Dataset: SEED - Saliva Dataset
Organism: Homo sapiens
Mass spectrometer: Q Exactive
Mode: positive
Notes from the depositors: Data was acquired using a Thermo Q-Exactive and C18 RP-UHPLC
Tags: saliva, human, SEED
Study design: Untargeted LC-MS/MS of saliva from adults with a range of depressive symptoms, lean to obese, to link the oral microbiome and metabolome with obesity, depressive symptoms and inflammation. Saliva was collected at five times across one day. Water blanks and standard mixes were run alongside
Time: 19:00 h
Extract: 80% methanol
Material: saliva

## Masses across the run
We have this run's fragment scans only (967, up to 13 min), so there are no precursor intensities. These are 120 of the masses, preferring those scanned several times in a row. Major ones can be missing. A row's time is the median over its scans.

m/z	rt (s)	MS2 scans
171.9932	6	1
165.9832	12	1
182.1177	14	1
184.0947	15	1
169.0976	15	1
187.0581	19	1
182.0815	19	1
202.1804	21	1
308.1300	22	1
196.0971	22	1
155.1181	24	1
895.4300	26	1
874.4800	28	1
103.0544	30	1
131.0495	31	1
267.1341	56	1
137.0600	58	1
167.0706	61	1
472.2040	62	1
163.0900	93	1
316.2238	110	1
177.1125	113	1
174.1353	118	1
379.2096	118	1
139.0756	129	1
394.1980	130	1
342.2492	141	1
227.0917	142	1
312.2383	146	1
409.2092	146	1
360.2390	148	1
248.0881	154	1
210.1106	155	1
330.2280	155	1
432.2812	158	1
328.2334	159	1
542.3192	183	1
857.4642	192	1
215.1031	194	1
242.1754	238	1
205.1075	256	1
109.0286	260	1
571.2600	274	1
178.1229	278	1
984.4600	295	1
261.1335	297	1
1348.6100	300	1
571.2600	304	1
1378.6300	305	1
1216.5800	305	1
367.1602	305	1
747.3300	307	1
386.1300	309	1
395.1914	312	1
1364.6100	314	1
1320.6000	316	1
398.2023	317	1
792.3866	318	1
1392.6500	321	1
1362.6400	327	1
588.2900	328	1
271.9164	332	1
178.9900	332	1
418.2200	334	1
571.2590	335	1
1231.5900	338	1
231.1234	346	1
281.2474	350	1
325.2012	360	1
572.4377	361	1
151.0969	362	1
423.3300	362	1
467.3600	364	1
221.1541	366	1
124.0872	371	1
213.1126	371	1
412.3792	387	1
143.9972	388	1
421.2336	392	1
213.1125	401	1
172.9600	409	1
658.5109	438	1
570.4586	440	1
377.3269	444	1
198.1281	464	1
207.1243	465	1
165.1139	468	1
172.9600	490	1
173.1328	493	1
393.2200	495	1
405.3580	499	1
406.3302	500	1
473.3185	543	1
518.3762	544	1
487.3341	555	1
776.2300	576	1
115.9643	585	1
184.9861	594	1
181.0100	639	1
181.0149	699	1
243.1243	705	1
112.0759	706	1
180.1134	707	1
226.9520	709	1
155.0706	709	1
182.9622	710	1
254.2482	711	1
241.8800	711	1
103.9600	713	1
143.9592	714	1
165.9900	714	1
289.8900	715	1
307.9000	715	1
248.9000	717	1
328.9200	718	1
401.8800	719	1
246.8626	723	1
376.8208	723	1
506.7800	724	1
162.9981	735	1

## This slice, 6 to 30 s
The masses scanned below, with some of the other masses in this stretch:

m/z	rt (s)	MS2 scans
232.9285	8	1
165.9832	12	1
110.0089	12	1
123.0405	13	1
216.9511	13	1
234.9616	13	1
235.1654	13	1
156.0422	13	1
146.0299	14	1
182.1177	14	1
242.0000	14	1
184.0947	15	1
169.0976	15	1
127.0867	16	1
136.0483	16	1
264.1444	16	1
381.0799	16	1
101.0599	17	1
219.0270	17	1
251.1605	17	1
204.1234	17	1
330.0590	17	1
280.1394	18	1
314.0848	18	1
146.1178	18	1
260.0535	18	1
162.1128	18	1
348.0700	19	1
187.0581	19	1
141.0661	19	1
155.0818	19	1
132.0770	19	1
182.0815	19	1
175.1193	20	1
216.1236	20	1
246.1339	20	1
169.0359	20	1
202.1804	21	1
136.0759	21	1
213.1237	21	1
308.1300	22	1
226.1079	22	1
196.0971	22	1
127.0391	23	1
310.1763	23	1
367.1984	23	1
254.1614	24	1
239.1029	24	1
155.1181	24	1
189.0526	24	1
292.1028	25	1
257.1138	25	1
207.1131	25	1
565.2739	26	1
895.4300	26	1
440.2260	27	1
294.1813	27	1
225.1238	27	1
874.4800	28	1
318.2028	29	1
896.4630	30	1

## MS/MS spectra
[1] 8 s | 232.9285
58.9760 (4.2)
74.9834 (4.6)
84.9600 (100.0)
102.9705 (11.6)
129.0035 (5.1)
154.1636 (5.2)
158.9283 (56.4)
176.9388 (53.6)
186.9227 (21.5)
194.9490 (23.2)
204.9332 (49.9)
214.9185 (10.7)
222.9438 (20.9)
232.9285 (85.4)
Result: Likely inorganic or metal-containing ion. Confidence 0.80.

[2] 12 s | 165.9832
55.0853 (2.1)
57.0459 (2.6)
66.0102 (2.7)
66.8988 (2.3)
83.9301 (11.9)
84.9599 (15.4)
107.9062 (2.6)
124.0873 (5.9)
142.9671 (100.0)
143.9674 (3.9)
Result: Likely inorganic or metal-containing ion. Confidence 0.80.

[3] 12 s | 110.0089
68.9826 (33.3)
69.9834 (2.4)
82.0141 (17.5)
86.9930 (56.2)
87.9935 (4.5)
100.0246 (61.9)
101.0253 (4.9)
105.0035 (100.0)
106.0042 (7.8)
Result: Reads as magnesium adduct ion (MgC3H4NO2+). Confidence 0.96.

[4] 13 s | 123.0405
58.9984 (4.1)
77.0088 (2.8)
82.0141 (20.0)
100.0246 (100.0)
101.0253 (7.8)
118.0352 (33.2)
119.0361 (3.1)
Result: Reads as magnesium adduct ion (MgC4H7N2O+). Confidence 0.89.

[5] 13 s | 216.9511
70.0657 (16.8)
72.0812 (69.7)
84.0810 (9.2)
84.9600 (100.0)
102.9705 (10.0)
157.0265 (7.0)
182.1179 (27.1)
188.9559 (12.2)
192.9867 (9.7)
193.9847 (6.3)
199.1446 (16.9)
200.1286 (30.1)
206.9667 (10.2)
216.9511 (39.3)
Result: Likely inorganic or metal-containing ion. This scan alone may not settle the call. Confidence 0.78.

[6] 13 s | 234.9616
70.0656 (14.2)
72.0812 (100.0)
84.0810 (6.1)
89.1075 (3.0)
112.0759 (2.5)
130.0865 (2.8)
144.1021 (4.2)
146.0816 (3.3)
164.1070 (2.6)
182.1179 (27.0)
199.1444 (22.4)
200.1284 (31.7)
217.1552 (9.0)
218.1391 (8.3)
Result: Likely inorganic or metal-containing ion. This scan alone may not settle the call. Confidence 0.78.

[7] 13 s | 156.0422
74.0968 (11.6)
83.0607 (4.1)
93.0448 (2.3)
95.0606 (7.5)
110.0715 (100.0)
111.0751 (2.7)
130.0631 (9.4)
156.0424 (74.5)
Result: Likely inorganic or metal-containing ion. This scan alone may not settle the call. Confidence 0.76.

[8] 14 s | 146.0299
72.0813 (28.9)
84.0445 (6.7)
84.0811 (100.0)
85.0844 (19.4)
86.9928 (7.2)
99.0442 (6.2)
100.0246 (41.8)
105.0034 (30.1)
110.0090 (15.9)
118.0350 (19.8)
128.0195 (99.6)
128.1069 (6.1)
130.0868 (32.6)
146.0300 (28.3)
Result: Reads as magnesium adduct ion (MgC3H8NO4+). Confidence 0.81.

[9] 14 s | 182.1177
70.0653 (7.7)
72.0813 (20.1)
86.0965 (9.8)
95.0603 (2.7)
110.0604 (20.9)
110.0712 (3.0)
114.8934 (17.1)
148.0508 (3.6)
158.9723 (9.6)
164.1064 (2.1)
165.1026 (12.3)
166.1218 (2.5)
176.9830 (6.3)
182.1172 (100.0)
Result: Tentative composition C10H16NO2+. Possibly formed in the source. Confidence 0.81.
Peaks: 70.0653: C4H8N+ (loss of C6H8O2); 72.0813: C4H10N+ (loss of C6H6O2); 86.0965: C5H12N+ (loss of C5H4O2); 110.0604: C6H8NO+ (loss of C4H8O); 164.1064: C10H14NO+ (loss of H2O); 182.1172: precursor

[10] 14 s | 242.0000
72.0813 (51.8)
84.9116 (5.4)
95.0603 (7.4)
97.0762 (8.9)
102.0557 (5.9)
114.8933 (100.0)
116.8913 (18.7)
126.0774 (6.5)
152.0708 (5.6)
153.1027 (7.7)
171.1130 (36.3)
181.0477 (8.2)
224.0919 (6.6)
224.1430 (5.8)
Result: Likely inorganic or metal-containing ion. This scan alone may not settle the call. Confidence 0.78.

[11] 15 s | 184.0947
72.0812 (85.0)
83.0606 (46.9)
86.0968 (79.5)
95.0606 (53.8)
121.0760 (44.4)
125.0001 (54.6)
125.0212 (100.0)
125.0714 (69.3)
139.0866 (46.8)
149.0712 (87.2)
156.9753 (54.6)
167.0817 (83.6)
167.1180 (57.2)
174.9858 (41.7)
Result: Ion formula C7H15NNaO3+; adduct and structure open. This scan alone may not settle the call.

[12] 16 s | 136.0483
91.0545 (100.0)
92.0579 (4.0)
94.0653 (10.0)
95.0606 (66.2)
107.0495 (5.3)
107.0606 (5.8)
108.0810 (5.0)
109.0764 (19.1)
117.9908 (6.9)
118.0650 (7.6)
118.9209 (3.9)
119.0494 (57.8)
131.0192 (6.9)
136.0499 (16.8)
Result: Ion formula C4H7N3NaO+; adduct and structure open. This ion alone may not settle the call. Some main peaks are unassigned, so the spectrum may be mixed.

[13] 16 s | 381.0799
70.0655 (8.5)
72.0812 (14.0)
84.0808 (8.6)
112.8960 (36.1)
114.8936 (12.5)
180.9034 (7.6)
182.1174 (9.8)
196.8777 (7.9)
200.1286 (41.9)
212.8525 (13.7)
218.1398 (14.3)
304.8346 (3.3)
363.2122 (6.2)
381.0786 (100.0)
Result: Likely inorganic or metal-containing ion. This scan alone may not settle the call. Confidence 0.78.

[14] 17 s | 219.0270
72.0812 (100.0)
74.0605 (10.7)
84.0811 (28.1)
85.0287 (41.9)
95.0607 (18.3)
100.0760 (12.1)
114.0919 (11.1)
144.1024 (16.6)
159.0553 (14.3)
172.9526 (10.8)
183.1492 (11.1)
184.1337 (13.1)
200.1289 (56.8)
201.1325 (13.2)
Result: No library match. Formula: undetermined. Small ions: 85.0287 C4H5O2+, 74.0605 C3H8NO+.

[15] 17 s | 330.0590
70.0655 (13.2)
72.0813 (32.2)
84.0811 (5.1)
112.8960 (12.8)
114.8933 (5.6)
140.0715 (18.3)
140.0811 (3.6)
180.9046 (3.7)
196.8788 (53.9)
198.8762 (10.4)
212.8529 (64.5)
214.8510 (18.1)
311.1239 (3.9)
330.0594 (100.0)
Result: Likely inorganic or metal-containing ion. Confidence 0.80.

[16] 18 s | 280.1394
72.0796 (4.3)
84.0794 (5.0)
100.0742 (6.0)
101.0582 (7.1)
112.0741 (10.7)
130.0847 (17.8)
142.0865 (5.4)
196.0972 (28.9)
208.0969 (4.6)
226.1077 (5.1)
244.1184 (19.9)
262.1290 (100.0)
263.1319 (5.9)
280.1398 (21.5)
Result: Likely formula C11H21NO7 ([M+H]+, ion C11H22NO7+). This scan alone may not settle the call. Confidence 0.90.
Peaks: 142.0865: C7H12NO2+ (loss of C4H10O5); 196.0972: C10H14NO3+; 208.0969: C11H14NO3+; 226.1077: C11H16NO4+ (loss of 3 H2O); 244.1184: C11H18NO5+ (loss of 2 H2O); 262.1290: C11H20NO6+ (loss of H2O); 280.1398: precursor

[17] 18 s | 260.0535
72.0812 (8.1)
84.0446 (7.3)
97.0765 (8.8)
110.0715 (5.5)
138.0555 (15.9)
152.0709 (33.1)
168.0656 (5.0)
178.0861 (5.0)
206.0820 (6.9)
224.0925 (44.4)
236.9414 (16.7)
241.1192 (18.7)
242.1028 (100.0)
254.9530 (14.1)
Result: Ion formula C6H15NO8P+; adduct and structure open. This scan alone may not settle the call. Some main peaks are unassigned, so the spectrum may be mixed.

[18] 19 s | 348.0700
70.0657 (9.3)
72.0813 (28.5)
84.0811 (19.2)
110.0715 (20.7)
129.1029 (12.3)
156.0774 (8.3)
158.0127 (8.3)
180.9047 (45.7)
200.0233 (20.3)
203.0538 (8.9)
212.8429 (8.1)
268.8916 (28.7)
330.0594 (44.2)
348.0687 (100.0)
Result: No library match. Formula: undetermined. Neutral losses: H2O to 330.0594. Small ions: 156.0774 C6H10N3O2+, 129.1029 C6H13N2O+, 110.0715 C5H8N3+, 84.0811 C5H10N+, 72.0813 C4H10N+, 70.0657 C4H8N+. Often a marker: 110.0715 (histidine immonium), 84.0811 (lysine or pipecolate immonium), 70.0657 (proline immonium); isomers are possible.

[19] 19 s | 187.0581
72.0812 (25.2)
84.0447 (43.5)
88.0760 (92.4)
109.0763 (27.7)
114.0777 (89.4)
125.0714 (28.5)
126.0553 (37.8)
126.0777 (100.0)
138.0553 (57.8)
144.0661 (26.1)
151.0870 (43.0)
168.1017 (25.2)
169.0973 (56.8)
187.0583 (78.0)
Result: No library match. Formula: undetermined. Small ions: 84.0447 C4H6NO+. Often a marker: 84.0447 (glutamate or glutamine fragment); isomers are possible.

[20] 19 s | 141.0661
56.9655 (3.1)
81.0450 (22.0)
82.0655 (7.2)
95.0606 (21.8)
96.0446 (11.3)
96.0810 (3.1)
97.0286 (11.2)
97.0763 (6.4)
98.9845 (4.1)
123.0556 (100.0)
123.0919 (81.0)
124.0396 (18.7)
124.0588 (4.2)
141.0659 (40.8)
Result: [M+H]+ of C6H8N2O2; best candidate, uncertain: imidazole propionate, O=C(O)CCc1c[nH]cn1. Confidence 0.68.
Structure candidates for C6H8N2O2 [M+H]+, most likely first: imidazole propionate, O=C(O)CCc1c[nH]cn1 68%; 2-(2-methylimidazol-2-yl)acetic acid, CC1(CC(=O)O)N=CC=N1 16%; 2-(1,2-dihydropyrazin-2-yl)acetic acid, O=C(O)CC1C=NC=CN1 8%; 2-(1,2-dihydropyrimidin-2-yl)acetic acid, O=C(O)CC1N=CC=CN1 5%; none of these 3%
Peaks: 81.0450: C4H5N2+ (loss of C2H4O2); 82.0655: C5H8N+ (loss of CHNO2); 95.0606: C5H7N2+ (loss of CH2O2); 96.0446: C5H6NO+ (loss of CH3NO); 97.0286: C5H5O2+ (loss of CH4N2); 97.0763: C5H9N2+ (loss of CO2); 123.0556: C6H7N2O+ (loss of H2O); 124.0396: C6H6NO2+ (loss of NH3); 141.0659: precursor

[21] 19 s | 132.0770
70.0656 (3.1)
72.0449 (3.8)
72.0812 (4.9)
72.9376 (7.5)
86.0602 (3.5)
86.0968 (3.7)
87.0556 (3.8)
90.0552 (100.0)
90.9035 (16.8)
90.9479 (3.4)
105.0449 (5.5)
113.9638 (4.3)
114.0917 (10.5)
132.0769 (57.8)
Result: [M+H]+ of C4H9N3O2, probably Creatine, CN(CC(=O)O)C(=N)N. Confidence 0.70. Likely class: Carboxylic acids and derivatives.
Structure candidates for C4H9N3O2 [M+H]+, most likely first: Creatine, CN(CC(=O)O)C(=N)N 70%; 2-carbamimidamidopropanoic acid, CC(NC(=N)N)C(=O)O 4%; none of these 26%
Peaks: 90.0552: C3H8NO2+ (loss of CH2N2); 132.0769: precursor

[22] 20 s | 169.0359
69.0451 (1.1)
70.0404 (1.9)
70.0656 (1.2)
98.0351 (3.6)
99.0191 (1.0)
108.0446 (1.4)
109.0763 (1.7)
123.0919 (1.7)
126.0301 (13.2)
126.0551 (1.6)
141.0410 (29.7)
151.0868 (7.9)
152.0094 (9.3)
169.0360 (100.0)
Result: [M+H]+ of C5H4N4O3, probably Uric acid, O=c1[nH]c(=O)c2[nH]c(O)nc2[nH]1. Confidence 0.87. Likely class: Imidazopyrimidines.
Structure candidates for C5H4N4O3 [M+H]+, most likely first: Uric acid, O=c1[nH]c(=O)c2[nH]c(O)nc2[nH]1 87%; 2,4-dihydro-1H-pyrazolo[4,3-d]pyrimidine-3,5,7-trione, O=c1[nH]c(=O)c2[nH][nH]c(=O)c2[nH]1 4%; none of these 9%
Peaks: 98.0351: C3H4N3O+ (loss of C2HNO2); 126.0301: C4H4N3O2+ (loss of HNCO); 141.0410: C4H5N4O2+ (loss of CO); 169.0360: precursor

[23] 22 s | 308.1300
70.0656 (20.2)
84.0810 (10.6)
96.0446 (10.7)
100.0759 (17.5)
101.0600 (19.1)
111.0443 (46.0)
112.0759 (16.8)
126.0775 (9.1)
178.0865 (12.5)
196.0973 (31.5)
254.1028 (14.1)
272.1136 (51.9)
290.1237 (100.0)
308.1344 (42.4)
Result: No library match. Formula: undetermined. Small ions: 112.0759 C6H10NO+, 111.0443 C6H7O2+, 101.0600 C5H9O2+, 100.0759 C5H10NO+, 96.0446 C5H6NO+, 84.0810 C5H10N+, 70.0656 C4H8N+. Often a marker: 70.0656 (proline immonium); isomers are possible.

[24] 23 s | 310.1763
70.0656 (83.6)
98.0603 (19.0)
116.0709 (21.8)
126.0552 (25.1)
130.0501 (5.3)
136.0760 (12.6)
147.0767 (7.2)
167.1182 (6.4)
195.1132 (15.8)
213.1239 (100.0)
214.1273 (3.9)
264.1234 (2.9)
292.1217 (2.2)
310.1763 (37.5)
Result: Likely Pro-Pro-Pro, O=C(O)C1CCCN1C(=O)C1CCCN1C(=O)C1CCCN1 or a close isomer (C15H23N3O4, [M+H]+). Confidence 0.78. Likely class: Polypeptides.
Peaks: 70.0656: C4H8N+; 98.0603: C5H8NO+; 116.0709: C5H10NO2+ (loss of C10H14N2O2); 126.0552: C6H8NO2+ (loss of C9H16N2O2); 130.0501: C5H8NO3+ (loss of C10H16N2O); 136.0760: C8H10NO+ (loss of C7H14N2O3); 147.0767: C5H11N2O3+ (loss of C10H13NO); 167.1182: C9H15N2O+ (loss of C6H9NO3); 195.1132: C10H15N2O2+ (loss of C5H9NO2); 213.1239: C10H17N2O3+ (loss of C5H7NO); 310.1763: precursor

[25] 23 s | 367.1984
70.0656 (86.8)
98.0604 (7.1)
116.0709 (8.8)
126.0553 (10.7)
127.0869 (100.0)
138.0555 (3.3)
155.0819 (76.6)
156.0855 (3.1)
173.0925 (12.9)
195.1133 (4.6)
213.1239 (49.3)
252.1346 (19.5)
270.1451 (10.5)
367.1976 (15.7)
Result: [M+H]+ of C17H26N4O5; a weak lead is NCC(=O)N1CCCC1C(=O)N1CCCC1C(=O)N1CCCC1C(=O)O or something close to it. Confidence 0.65.
Peaks: 70.0656: C4H8N+; 98.0604: C5H8NO+; 116.0709: C5H10NO2+; 126.0553: C6H8NO2+; 127.0869: C6H11N2O+; 155.0819: C7H11N2O2+; 173.0925: C7H13N2O3+ (loss of C10H14N2O2); 195.1133: C10H15N2O2+ (loss of C7H12N2O3); 213.1239: C10H17N2O3+ (loss of C7H10N2O2); 252.1346: C12H18N3O3+ (loss of C5H9NO2); 270.1451: C12H20N3O4+ (loss of C5H7NO); 367.1976: precursor

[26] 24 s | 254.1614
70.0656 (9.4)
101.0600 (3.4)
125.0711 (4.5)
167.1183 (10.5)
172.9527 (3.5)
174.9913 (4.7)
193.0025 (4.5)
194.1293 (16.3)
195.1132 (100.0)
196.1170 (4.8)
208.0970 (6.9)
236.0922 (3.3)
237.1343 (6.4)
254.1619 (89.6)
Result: [M+H]+ of C11H19N5O2; a weak lead is Verpacamide A, NC(N)=NCCCC1NC(=O)C2CCCN2C1=O or something close to it. Confidence 0.57.
Peaks: 70.0656: C4H8N+ (loss of C7H12N4O2); 125.0711: C6H9N2O+ (loss of C5H11N3O); 167.1183: C9H15N2O+ (loss of C2H5N3O); 194.1293: C10H16N3O+ (loss of CH4N2O); 195.1132: C10H15N2O2+ (loss of CH5N3); 237.1343: C11H17N4O2+ (loss of NH3); 254.1619: precursor

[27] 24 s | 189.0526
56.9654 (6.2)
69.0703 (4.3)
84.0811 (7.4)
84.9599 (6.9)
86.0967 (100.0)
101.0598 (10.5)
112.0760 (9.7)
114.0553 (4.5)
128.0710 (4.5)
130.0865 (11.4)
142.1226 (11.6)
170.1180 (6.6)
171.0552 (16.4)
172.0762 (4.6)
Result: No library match. Formula: undetermined. Small ions: 112.0760 C6H10NO+, 101.0598 C5H9O2+, 84.0811 C5H10N+.

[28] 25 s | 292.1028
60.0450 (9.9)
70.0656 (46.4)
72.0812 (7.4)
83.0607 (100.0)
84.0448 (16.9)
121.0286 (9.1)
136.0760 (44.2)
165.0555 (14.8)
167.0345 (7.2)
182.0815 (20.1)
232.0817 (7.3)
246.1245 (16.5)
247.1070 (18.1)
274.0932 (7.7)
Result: Tentative composition C11H18NO8+. This scan alone may not settle the call. Confidence 0.84.
Structure candidates, most likely first: N-acetylneuraminate, CC(=O)NC1C(O)CC(O)(C(=O)O)OC1C(O)C(O)CO as [M+H-H2O]+ 19%; 5-N-Acetyl-2-deoxy-2,3-didehydro-neuraminic acid, CC(=O)NC1C(O)C=C(C(=O)O)OC1C(O)C(O)CO as [M+H]+ 8%; CC(=O)NC1C2CC(O)(OC1C(O)C(O)CO)C(=O)O2 as [M+H]+ 4%; CC(=O)NC1C2CC(O)(C(=O)O)OC1C(O)C(CO)O2 as [M+H]+ 4%; CC(=O)NC1C(O)CC2(O)OC1C(C(O)CO)OC2=O as [M+H]+ 3%; none of these 62%
Peaks: 60.0450: C2H6NO+; 70.0656: C4H8N+; 72.0812: C4H10N+; 84.0448: C4H6NO+; 121.0286: C7H5O2+; 136.0760: C8H10NO+ (loss of C3H8O7); 165.0555: C9H9O3+; 167.0345: C8H7O4+; 182.0815: C9H12NO3+ (loss of C2H6O5); 232.0817: C9H14NO6+ (loss of C2H4O2); 274.0932: C11H16NO7+ (loss of H2O)

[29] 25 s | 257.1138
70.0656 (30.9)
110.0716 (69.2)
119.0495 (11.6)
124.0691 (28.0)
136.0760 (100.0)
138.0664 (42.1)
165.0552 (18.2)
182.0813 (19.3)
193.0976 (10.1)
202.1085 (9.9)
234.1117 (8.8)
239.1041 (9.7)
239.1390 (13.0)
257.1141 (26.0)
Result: Tentative composition C11H17N2O5+. Confidence 0.77.
Structure candidates for C11H13NO5 [M+NH4]+, most likely first: O=C(CO)NC(Cc1ccc(O)cc1)C(=O)O 26%; none of these 74%
Peaks: 70.0656: C4H8N+ (loss of C7H9NO5); 119.0495: C8H7O+ (loss of C3H10N2O4); 136.0760: C8H10NO+ (loss of C3H7NO4); 165.0552: C9H9O3+ (loss of C2H8N2O2); 182.0813: C9H12NO3+ (loss of C2H5NO2); 193.0976: C10H13N2O2+ (loss of CH2O2 + H2O); 202.1085: C9H16NO4+ (loss of C2HNO); 239.1041: C11H15N2O4+ (loss of H2O); 257.1141: precursor

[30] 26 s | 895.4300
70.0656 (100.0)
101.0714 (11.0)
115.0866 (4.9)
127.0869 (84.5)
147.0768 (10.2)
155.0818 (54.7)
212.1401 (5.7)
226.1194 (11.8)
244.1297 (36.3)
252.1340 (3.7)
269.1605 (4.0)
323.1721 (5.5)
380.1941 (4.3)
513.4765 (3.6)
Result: Tentative composition C37H59N12O14+. Confidence 0.62.
Peaks: 70.0656: C4H8N+; 101.0714: C4H9N2O+; 115.0866: C5H11N2O+; 127.0869: C6H11N2O+; 147.0768: C5H11N2O3+; 155.0818: C7H11N2O2+; 212.1401: C10H18N3O2+; 226.1194: C10H16N3O3+; 244.1297: C10H18N3O4+; 323.1721: C15H23N4O4+

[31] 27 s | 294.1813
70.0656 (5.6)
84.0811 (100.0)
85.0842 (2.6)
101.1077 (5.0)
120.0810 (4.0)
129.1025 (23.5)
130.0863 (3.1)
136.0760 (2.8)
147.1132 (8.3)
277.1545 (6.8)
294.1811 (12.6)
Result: [M+H]+ of C15H23N3O3; a weak lead is Lysylphenylalanine, NCCCCC(N)C(=O)NC(Cc1ccccc1)C(=O)O or something close to it. Confidence 0.58.
Peaks: 70.0656: C4H8N+; 84.0811: C5H10N+; 101.1077: C5H13N2+ (loss of C10H11NO3); 120.0810: C8H10N+ (loss of C7H14N2O3); 129.1025: C6H13N2O+ (loss of C9H11NO2); 147.1132: C6H15N2O2+ (loss of C9H9NO); 277.1545: C15H21N2O3+ (loss of NH3); 294.1811: precursor

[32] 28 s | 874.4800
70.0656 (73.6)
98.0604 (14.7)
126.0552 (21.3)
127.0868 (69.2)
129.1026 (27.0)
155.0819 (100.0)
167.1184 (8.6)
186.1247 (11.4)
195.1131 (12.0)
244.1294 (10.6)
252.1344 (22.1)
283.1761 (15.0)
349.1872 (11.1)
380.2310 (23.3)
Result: Likely formula C40H63N11O11 ([M+H]+, ion C40H64N11O11+). Confidence 0.86.
Structure candidates for C40H63N11O11 [M+H]+, most likely first: NCCCCC(NC(=O)CNC(=O)C1CCCN1C(=O)C1CCCN1C(=O)C1CCCN1C(=O)C1CCCN1C(=O)CN)C(=O)N1CCCC1C(=O)NC(CCC(N)=O)C(=O)O (in silico) 14%; none of these 86%
Peaks: 70.0656: C4H8N+; 98.0604: C5H8NO+; 126.0552: C6H8NO2+; 127.0868: C6H11N2O+; 129.1026: C6H13N2O+; 155.0819: C7H11N2O2+; 167.1184: C9H15N2O+; 186.1247: C8H16N3O2+; 195.1131: C10H15N2O2+; 244.1294: C10H18N3O4+; 252.1344: C12H18N3O3+; 283.1761: C12H27O7+

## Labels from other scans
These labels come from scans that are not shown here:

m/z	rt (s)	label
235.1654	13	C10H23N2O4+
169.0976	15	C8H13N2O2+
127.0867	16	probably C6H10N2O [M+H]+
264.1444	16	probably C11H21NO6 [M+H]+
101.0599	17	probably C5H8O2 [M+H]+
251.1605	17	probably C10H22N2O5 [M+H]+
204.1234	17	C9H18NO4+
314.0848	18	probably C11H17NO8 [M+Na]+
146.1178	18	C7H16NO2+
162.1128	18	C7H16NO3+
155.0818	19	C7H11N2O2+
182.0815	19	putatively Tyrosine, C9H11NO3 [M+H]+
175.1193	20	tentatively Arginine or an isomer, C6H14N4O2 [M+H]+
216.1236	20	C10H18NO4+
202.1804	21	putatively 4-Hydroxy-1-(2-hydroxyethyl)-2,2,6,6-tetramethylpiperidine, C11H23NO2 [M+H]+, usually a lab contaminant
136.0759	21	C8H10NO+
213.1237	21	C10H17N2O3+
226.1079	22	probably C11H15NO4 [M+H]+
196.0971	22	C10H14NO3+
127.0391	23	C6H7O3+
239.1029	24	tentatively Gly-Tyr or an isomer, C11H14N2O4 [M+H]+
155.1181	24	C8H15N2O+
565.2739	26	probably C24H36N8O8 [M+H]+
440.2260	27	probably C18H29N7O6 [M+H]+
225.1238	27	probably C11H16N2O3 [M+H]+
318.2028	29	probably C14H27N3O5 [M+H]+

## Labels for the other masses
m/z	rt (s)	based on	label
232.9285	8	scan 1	probably an inorganic or metal-containing ion
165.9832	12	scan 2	probably an inorganic or metal-containing ion
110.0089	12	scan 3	probably a magnesium adduct ion
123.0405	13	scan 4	probably a magnesium adduct ion
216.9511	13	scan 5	probably an inorganic or metal-containing ion
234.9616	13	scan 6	probably an inorganic or metal-containing ion
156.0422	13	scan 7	probably an inorganic or metal-containing ion
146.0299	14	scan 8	probably a magnesium adduct ion
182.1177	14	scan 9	tentatively C10H16NO2+
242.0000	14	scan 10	probably an inorganic or metal-containing ion
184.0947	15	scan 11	probably C7H15NNaO3+
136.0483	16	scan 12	probably C4H7N3NaO+ (the spectrum may be mixed)
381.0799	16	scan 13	probably an inorganic or metal-containing ion
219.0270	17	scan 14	unknown
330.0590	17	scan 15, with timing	probably [M+K]+ of the molecule that gives 314.0848 (C11H17NO8)
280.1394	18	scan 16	probably C11H21NO7 [M+H]+
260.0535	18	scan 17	probably C6H15NO8P+ (the spectrum may be mixed)
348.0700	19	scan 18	unknown
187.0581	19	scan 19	unknown
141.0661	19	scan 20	tentatively imidazole propionate, C6H8N2O2 [M+H]+
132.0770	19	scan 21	likely Creatine, C4H9N3O2 [M+H]+
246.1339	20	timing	probably [M+H-H2O]+ of the molecule that gives 264.1444 (C11H21NO6)
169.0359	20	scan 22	likely Uric acid, C5H4N4O3 [M+H]+
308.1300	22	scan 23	unknown
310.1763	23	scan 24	likely Pro-Pro-Pro or an isomer, C15H23N3O4 [M+H]+
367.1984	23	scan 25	tentatively NCC(=O)N1CCCC1C(=O)N1CCCC1C(=O)N1CCCC1C(=O)O or an isomer, C17H26N4O5 [M+H]+
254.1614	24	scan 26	tentatively Verpacamide A or an isomer, C11H19N5O2 [M+H]+
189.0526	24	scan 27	unknown
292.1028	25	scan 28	tentatively C11H18NO8+
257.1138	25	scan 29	tentatively C11H17N2O5+
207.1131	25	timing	probably [M+H-H2O]+ of the molecule that gives 225.1238 (C11H16N2O3)
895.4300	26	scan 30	tentatively C37H59N12O14+
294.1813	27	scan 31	tentatively Lysylphenylalanine or an isomer, C15H23N3O3 [M+H]+
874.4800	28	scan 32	probably C40H63N11O11 [M+H]+
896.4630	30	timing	probably [M+Na]+ of the molecule that gives 874.4800 (C40H63N11O11)

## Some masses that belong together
- At 16 s, 2 masses probably come from one molecule, C11H21NO6: 264.1444 [M+H]+ and 246.1339 [M+H-H2O]+.
- At 18 s, 2 masses probably come from one molecule, C11H17NO8: 314.0848 [M+Na]+ and 330.0590 [M+K]+.
- At 27 s, 2 masses probably come from one molecule, C11H16N2O3: 225.1238 [M+H]+ and 207.1131 [M+H-H2O]+.
- At 28 s, 2 masses probably come from one molecule, C40H63N11O11: 874.4800 [M+H]+ and 896.4630 [M+Na]+.